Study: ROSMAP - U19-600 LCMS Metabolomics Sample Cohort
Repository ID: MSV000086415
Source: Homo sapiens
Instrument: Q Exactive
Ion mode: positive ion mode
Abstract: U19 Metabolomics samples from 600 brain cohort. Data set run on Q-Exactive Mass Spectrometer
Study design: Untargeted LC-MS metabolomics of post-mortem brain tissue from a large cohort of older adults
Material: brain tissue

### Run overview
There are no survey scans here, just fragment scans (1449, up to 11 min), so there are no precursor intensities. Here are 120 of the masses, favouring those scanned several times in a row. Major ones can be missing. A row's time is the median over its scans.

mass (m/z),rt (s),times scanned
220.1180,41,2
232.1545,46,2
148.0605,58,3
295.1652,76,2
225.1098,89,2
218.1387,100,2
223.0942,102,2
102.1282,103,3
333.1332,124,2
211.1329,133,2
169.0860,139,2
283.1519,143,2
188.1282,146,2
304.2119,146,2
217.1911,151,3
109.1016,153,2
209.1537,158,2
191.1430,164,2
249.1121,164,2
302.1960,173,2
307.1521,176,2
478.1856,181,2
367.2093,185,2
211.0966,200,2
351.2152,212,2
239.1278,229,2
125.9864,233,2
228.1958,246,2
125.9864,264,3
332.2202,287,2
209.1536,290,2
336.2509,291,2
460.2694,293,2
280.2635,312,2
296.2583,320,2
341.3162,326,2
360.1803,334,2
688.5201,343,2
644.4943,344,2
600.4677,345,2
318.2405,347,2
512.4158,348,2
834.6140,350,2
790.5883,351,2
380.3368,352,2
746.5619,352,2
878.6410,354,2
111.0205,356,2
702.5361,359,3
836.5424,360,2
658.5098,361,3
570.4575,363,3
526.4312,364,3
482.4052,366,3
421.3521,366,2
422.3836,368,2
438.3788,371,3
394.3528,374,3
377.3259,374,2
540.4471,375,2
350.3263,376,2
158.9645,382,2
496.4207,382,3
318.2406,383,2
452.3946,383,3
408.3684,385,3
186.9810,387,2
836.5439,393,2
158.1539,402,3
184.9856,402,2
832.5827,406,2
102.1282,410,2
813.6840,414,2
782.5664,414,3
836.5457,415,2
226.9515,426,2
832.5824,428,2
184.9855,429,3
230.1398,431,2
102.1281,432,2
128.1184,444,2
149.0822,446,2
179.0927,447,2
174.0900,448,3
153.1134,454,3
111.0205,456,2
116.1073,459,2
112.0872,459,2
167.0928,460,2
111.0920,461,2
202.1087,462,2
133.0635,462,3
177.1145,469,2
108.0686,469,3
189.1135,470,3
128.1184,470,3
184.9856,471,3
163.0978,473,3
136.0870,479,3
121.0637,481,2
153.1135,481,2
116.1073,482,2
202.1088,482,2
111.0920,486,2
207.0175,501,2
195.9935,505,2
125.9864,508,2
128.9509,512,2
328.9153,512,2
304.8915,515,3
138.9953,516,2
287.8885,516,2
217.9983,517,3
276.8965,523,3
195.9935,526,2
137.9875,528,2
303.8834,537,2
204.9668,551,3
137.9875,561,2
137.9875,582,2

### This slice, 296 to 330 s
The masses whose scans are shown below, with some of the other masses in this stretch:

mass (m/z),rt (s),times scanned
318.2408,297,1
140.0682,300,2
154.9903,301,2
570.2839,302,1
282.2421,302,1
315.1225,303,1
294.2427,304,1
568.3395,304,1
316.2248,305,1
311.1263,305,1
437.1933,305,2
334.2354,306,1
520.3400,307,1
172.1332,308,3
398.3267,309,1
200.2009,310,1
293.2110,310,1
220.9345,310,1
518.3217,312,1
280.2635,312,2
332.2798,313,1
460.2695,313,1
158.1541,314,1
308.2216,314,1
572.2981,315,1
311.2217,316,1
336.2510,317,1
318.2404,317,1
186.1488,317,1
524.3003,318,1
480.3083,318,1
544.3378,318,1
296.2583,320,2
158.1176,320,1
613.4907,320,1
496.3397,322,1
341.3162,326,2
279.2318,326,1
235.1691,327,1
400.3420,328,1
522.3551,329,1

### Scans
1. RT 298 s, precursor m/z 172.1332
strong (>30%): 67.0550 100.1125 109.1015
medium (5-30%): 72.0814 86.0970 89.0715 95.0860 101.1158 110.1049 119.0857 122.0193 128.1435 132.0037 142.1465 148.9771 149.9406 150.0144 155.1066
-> Ion formula C9H18NO2+; adduct and structure open.

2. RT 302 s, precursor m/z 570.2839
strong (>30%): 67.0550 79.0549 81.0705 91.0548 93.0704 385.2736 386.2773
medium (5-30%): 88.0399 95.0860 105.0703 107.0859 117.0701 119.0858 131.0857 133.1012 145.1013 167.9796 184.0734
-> Probably LPS 22:6, C28H44NO9P, as [M+H]+.

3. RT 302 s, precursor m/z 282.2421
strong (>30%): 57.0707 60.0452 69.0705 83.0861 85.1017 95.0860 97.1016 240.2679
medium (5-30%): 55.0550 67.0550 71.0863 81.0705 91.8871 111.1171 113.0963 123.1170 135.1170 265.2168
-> Ion formula C17H32NO2+; adduct and structure open.

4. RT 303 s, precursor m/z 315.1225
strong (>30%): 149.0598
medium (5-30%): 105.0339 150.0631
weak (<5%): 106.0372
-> Likely Diethylene glycol dibenzoate, O=C(OCCOCCOC(=O)c1ccccc1)c1ccccc1 (C18H18O5, [M+H]+).
Structure candidates for C18H18O5 [M+H]+, most likely first: Diethylene glycol dibenzoate, O=C(OCCOCCOC(=O)c1ccccc1)c1ccccc1 84% | something else 16%

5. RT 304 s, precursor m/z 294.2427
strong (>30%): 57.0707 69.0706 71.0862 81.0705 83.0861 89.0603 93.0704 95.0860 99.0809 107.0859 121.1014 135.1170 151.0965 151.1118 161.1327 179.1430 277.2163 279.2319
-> Ion formula C18H32NO2+; adduct and structure open.

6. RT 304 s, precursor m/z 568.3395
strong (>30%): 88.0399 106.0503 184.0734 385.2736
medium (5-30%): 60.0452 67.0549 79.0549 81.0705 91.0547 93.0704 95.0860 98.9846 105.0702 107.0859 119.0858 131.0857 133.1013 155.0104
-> Ion C30H51NO7P+, likely [M+H]+ of C30H50NO7P; structure open.

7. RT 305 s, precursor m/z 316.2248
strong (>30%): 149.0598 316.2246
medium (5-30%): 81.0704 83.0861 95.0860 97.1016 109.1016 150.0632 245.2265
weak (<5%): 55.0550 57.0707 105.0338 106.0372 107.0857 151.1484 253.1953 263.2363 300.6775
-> Ion formula C18H31NNaO2+; adduct and structure open. Another ion of the same compound would help confirm this.

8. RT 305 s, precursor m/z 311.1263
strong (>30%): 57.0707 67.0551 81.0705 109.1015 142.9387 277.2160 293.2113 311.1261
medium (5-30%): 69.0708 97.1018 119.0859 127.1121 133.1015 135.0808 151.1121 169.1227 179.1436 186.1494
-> Low-mass fragments fit 169.1227 C10H17O2+, 151.1121 C10H15O+, 127.1121 C8H15O+, 109.1015 C8H13+, 81.0705 C6H9+. No formula scored well. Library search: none.

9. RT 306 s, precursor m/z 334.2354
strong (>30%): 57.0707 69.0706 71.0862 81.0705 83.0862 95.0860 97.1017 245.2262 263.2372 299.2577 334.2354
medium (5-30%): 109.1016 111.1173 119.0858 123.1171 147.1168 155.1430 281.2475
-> Ion formula C18H33NNaO3+; adduct and structure open. Another ion of the same compound would help confirm this.

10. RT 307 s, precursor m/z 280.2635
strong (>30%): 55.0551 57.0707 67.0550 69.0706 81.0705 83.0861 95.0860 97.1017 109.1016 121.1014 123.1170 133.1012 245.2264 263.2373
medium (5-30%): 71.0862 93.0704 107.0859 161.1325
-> Precursor loses NH3 to 263.2373, H2O + NH3 to 245.2264. A weak lead: FA 18:2 amide, C18H33NO, [M+H]+.

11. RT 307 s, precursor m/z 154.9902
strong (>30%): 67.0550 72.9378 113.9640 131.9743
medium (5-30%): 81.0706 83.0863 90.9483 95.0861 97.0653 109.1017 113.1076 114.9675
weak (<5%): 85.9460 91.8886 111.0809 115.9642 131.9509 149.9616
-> Likely iron adduct ion: FeC4H7N2O+.

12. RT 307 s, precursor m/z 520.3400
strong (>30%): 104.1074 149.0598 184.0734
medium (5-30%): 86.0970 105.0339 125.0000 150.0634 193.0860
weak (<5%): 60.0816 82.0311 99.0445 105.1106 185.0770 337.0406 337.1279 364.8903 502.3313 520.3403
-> [M+H]+ of LPC 18:2, C26H50NO7P (rule-based lipid annotation).

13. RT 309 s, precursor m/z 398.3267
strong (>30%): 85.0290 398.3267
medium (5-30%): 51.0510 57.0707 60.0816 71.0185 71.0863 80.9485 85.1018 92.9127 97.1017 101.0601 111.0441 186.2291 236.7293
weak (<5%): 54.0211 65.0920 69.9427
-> Ion formula C23H44NO4+; adduct and structure open.

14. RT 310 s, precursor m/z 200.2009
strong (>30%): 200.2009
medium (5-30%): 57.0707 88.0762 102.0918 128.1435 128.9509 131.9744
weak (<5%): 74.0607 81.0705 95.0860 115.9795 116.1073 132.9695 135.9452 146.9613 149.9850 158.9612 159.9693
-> Ion C12H26NO+, likely [M+H]+ of C12H25NO; structure open.

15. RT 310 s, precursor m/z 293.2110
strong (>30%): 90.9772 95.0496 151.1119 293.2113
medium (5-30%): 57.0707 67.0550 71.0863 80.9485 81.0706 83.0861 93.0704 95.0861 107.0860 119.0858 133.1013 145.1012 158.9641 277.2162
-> Ion formula C18H29O3+; adduct and structure open. This scan alone may not settle the call.

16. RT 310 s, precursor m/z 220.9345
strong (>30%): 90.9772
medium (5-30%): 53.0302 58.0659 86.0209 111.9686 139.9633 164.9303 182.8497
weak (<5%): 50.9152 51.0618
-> Likely inorganic or metal-containing ion.

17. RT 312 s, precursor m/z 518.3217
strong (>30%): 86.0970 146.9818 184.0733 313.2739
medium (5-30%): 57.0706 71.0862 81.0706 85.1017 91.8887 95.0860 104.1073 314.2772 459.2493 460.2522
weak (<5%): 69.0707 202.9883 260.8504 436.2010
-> C24H50NO7P, [M+Na]+: LPC 16:0 or an isomer (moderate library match).

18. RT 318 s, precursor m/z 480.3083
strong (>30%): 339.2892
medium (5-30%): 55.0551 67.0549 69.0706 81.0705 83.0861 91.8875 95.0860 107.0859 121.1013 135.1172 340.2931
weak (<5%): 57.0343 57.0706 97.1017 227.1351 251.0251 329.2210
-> lysophosphatidylethanolamine; LPE 18:1; C23H46NO7P; [M+H]+. Double-bond position and branching are not determined.

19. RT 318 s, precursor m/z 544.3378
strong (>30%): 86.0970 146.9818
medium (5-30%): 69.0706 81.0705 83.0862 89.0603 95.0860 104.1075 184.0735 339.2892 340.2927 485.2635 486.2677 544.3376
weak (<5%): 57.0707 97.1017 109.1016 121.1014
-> [M+Na]+ of LPC 18:1, C26H52NO7P.

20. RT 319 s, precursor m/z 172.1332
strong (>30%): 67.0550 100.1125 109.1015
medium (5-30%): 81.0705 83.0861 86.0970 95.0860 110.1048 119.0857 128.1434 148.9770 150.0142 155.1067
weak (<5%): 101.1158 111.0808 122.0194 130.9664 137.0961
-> Ion formula C9H18NO2+; adduct and structure open.

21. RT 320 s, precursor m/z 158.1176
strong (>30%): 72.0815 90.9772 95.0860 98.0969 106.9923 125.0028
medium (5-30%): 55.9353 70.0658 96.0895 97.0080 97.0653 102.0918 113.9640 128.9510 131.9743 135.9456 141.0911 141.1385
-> Ion formula C8H16NO2+; adduct and structure open.

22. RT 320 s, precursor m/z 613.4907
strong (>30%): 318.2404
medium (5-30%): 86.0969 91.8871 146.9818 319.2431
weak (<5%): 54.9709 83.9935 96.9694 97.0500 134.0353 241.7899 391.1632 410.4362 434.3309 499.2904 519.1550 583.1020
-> Ion formula C36H66N2NaO4+; adduct and structure open. Another ion of the same compound would help confirm this.

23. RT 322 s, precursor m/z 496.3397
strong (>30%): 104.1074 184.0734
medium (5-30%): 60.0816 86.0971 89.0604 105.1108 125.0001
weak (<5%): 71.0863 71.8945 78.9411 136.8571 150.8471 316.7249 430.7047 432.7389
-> Level 3: LPC 16:0 | C24H50NO7P | [M+H]+.

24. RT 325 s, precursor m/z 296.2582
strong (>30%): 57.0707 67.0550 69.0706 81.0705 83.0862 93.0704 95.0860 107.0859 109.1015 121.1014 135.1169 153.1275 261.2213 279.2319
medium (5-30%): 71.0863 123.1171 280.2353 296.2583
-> Ion formula C18H34NO2+; adduct and structure open.

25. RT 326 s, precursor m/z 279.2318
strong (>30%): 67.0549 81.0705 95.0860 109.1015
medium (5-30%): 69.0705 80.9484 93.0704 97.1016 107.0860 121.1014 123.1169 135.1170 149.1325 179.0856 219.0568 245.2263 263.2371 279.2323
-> Ion formula C18H31O2+; adduct and structure open. Class: Fatty Acyls.

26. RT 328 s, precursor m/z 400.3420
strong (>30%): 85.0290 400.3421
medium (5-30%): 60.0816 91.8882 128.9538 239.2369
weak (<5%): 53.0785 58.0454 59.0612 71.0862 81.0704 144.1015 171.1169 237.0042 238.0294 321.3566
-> Ion formula C23H46NO4+; adduct and structure open.

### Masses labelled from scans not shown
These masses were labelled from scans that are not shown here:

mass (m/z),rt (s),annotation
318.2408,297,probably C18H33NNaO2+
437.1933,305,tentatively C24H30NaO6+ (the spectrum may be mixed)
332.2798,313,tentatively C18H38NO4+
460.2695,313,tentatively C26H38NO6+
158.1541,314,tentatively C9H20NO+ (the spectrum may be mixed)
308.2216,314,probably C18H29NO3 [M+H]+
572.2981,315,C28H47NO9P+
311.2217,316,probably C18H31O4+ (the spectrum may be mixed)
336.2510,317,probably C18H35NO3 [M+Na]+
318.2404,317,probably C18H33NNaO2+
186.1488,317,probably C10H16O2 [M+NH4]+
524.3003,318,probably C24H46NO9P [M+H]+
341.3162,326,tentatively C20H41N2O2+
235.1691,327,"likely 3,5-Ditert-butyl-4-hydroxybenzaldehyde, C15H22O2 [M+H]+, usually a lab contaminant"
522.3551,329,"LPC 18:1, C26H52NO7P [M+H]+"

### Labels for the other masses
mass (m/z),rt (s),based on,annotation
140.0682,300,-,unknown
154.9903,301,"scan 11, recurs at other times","probably an iron adduct ion (perhaps background, or a peak's tail)"
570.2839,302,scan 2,"likely LPS 22:6, C28H44NO9P [M+H]+"
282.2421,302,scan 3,C17H32NO2+
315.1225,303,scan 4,"likely Diethylene glycol dibenzoate, C18H18O5 [M+H]+, usually a lab contaminant"
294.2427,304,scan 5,C18H32NO2+
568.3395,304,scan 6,probably C30H50NO7P [M+H]+
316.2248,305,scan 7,probably C18H31NNaO2+
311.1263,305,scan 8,unknown
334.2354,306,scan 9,probably C18H33NNaO3+
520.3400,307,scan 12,"LPC 18:2, C26H50NO7P [M+H]+"
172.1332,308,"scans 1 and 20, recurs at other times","C9H18NO2+ (perhaps background, or a peak's tail)"
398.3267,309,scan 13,C23H44NO4+
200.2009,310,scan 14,probably C12H25NO [M+H]+
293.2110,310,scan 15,probably C18H29O3+
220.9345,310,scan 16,probably an inorganic or metal-containing ion
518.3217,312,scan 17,"tentatively LPC 16:0 or an isomer, C24H50NO7P [M+Na]+"
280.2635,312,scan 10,"tentatively FA 18:2 amide, C18H33NO [M+H]+"
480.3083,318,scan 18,"LPE 18:1, C23H46NO7P [M+H]+"
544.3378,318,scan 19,"LPC 18:1, C26H52NO7P [M+Na]+"
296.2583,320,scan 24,C18H34NO2+
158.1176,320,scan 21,C8H16NO2+
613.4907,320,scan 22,probably C36H66N2NaO4+
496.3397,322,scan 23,"LPC 16:0, C24H50NO7P [M+H]+"
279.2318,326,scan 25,C18H31O2+
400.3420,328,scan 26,C23H46NO4+